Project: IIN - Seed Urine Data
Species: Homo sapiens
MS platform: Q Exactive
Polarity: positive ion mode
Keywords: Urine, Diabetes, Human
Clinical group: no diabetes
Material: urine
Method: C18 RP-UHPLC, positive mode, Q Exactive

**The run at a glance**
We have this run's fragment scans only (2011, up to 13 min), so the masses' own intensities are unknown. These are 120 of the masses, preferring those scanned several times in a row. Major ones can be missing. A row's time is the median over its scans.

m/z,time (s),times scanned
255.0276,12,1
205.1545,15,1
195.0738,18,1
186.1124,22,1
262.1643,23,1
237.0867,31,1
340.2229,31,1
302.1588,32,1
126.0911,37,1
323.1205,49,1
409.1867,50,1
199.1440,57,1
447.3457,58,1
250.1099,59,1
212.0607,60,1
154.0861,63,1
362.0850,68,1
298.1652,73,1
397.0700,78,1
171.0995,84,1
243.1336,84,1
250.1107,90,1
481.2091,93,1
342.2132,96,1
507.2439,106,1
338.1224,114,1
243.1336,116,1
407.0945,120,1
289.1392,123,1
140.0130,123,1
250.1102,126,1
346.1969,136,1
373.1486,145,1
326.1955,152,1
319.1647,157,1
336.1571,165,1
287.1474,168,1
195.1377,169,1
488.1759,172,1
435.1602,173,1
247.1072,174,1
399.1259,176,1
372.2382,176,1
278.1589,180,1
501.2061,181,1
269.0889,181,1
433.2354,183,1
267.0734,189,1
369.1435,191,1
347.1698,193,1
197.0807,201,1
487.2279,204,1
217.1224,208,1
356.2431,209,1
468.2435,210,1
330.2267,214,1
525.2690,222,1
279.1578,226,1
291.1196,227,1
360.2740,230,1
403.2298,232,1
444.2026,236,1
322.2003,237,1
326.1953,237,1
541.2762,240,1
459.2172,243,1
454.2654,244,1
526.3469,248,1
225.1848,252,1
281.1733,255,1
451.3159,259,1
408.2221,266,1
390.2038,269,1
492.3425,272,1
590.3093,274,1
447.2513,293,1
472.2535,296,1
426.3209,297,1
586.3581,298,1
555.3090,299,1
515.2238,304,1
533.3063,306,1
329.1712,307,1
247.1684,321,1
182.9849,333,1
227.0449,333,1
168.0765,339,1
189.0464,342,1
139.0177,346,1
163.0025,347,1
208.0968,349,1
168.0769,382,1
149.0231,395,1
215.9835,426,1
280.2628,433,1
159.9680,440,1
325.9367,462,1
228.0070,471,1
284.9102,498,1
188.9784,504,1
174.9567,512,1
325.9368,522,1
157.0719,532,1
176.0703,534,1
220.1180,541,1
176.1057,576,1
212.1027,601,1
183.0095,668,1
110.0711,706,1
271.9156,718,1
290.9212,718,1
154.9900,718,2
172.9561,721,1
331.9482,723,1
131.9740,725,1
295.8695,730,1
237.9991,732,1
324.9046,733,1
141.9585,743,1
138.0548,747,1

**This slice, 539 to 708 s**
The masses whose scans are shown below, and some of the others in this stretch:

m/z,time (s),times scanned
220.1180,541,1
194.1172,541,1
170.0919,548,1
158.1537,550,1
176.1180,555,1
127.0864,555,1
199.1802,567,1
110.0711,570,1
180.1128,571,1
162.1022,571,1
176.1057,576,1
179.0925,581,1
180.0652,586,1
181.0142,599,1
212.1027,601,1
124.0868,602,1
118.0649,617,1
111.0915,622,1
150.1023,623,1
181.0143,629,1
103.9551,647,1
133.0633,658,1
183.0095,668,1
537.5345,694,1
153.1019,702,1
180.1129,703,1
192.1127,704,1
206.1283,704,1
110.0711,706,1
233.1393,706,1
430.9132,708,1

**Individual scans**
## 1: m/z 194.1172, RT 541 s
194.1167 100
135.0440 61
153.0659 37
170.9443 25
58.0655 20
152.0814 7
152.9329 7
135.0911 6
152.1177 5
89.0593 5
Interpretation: The ion is C11H16NO2+.
Assigned peaks: m/z 194.1167 precursor; m/z 135.0440 C8H7O2+ (C3H9N lost); m/z 58.0655 C3H8N+ (C8H8O2 lost)

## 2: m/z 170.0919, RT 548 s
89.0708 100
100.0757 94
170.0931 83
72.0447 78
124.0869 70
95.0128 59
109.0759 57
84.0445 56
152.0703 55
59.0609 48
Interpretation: Likely formula C7H11N3O2 ([M+H]+, ion C7H12N3O2+).
Assigned peaks: m/z 170.0931 precursor; m/z 124.0869 C6H10N3+ (CH2O2 lost); m/z 109.0759 C6H9N2+ (CH3NO2 lost); m/z 100.0757 C5H10NO+ (C2H2N2O lost); m/z 95.0128 C5H3O2+ (C2H9N3 lost); m/z 89.0708 C3H9N2O+ (C4H3NO lost); m/z 84.0445 C4H6NO+ (C3H6N2O lost); m/z 72.0447 C3H6NO+ (C4H6N2O lost); m/z 59.0609 C2H7N2+ (C5H5NO2 lost)

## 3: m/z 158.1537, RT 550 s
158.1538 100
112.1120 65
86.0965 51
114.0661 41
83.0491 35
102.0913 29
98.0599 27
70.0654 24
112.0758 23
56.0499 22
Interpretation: Likely formula C9H19NO ([M+H]+, ion C9H20NO+).
Assigned peaks: m/z 158.1538 precursor; m/z 112.1120 C7H14N+ (C2H6O lost); m/z 102.0913 C5H12NO+ (C4H8 lost); m/z 86.0965 C5H12N+ (C4H8O lost); m/z 83.0491 C5H7O+; m/z 70.0654 C4H8N+ (C5H12O lost); m/z 56.0499 C3H6N+ (C6H14O lost)

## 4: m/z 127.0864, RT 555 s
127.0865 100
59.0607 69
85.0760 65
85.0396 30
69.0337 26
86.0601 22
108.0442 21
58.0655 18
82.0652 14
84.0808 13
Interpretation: The ion is C6H11N2O+.
Assigned peaks: m/z 127.0865 precursor; m/z 86.0601 C4H8NO+ (C2H3N lost); m/z 85.0760 C4H9N2+ (C2H2O lost); m/z 85.0396 C3H5N2O+ (C3H6 lost); m/z 84.0808 C5H10N+ (HNCO lost); m/z 82.0652 C5H8N+ (CH3NO lost); m/z 69.0337 C4H5O+ (C2H6N2 lost); m/z 59.0607 C2H7N2+ (C4H4O lost); m/z 58.0655 C3H8N+ (C3H3NO lost)

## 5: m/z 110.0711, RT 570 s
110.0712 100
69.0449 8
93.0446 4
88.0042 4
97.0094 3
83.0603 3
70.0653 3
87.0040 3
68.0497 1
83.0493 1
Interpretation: The ion is C5H8N3+.
Assigned peaks: m/z 110.0712 precursor; m/z 93.0446 C5H5N2+ (NH3 lost); m/z 83.0603 C4H7N2+ (HCN lost); m/z 70.0653 C4H8N+ (CN2 lost); m/z 69.0449 C3H5N2+ (C2H3N lost); m/z 68.0497 C4H6N+ (CH2N2 lost)

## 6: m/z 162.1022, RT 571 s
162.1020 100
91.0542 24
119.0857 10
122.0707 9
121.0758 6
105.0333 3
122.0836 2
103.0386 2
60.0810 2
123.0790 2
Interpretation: The ion is C9H12N3+.
Assigned peaks: m/z 162.1020 precursor; m/z 122.0836 C7H10N2+•; m/z 122.0707 C6H8N3+ (C3H4 lost); m/z 121.0758 C7H9N2+ (C2H3N lost); m/z 91.0542 C7H7+ (C2H5N3 lost)

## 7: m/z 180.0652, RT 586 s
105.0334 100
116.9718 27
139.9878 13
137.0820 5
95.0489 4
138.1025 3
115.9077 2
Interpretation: The ion is C9H10NO3+. Class: Benzene and substituted derivatives.
Assigned peaks: m/z 105.0334 C7H5O+ (C2H5NO2 lost); m/z 95.0489 C6H7O+ (C3H3NO2 lost)

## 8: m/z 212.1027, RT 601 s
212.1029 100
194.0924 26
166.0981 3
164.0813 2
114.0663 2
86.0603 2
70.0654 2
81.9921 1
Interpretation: Likely formula C9H13N3O3 ([M+H]+, ion C9H14N3O3+).
Assigned peaks: m/z 212.1029 precursor; m/z 194.0924 C9H12N3O2+ (H2O lost); m/z 166.0981 C8H12N3O+ (CH2O2 lost); m/z 164.0813 C8H10N3O+ (CH4O2 lost); m/z 114.0663 C4H8N3O+ (C5H6O2 lost); m/z 86.0603 C4H8NO+ (C5H6N2O2 lost); m/z 81.9921 C3NO2+ (C6H14N2O lost); m/z 70.0654 C4H8N+ (C5H6N2O3 lost)

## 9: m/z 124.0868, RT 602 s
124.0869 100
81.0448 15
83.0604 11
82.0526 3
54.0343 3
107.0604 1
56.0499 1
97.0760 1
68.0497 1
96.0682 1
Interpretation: The ion is C6H10N3+.
Assigned peaks: m/z 124.0869 precursor; m/z 107.0604 C6H7N2+ (NH3 lost); m/z 97.0760 C5H9N2+ (HCN lost); m/z 83.0604 C4H7N2+ (C2H3N lost); m/z 81.0448 C4H5N2+ (C2H5N lost); m/z 68.0497 C4H6N+ (C2H4N2 lost); m/z 56.0499 C3H6N+ (C3H4N2 lost); m/z 54.0343 C3H4N+ (C3H6N2 lost)

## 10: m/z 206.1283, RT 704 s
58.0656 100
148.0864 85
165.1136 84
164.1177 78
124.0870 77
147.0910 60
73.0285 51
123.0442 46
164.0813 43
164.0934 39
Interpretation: Precursor loses C2H2O to 164.1177, C3H6 to 164.0813. Fragments with one fitting formula: 164.1177 C9H14N3+, 148.0864 C8H10N3+, 147.0910 C9H11N2+, 58.0656 C3H8N+.

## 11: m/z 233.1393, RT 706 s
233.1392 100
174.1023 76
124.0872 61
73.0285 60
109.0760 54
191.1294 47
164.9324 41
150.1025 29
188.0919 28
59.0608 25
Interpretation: The ion is C12H17N4O+. Another ion of the same compound would help confirm this.
Assigned peaks: m/z 233.1392 precursor; m/z 191.1294 C10H15N4+ (C2H2O lost); m/z 174.1023 C10H12N3+ (C2H5NO lost); m/z 150.1025 C8H12N3+ (C4H5NO lost); m/z 124.0872 C6H10N3+ (C6H7NO lost); m/z 109.0760 C6H9N2+ (C6H8N2O lost); m/z 59.0608 C2H7N2+ (C10H10N2O lost)

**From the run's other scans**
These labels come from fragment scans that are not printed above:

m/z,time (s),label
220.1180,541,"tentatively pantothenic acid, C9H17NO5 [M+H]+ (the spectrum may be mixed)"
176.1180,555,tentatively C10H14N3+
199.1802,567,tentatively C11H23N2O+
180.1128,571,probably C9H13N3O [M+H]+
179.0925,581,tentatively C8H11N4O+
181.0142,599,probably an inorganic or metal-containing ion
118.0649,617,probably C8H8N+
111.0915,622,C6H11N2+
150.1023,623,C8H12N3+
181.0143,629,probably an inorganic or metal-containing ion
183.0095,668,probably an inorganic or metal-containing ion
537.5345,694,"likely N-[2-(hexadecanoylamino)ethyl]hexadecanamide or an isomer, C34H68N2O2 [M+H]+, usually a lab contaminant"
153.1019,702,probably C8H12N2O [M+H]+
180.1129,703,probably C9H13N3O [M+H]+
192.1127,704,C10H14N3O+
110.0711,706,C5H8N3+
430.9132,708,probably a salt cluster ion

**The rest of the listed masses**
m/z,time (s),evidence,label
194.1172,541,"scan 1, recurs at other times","C11H16NO2+ (perhaps background, or a peak's tail)"
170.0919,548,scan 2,probably C7H11N3O2 [M+H]+
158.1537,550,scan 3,probably C9H19NO [M+H]+
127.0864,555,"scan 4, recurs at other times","C6H11N2O+ (perhaps background, or a peak's tail)"
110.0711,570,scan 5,C5H8N3+
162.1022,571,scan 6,C9H12N3+
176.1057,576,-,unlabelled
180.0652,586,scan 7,C9H10NO3+
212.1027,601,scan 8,probably C9H13N3O3 [M+H]+
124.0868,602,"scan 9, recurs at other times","C6H10N3+ (perhaps background, or a peak's tail)"
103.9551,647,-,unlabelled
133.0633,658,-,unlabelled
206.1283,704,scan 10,unlabelled
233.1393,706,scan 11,probably C12H17N4O+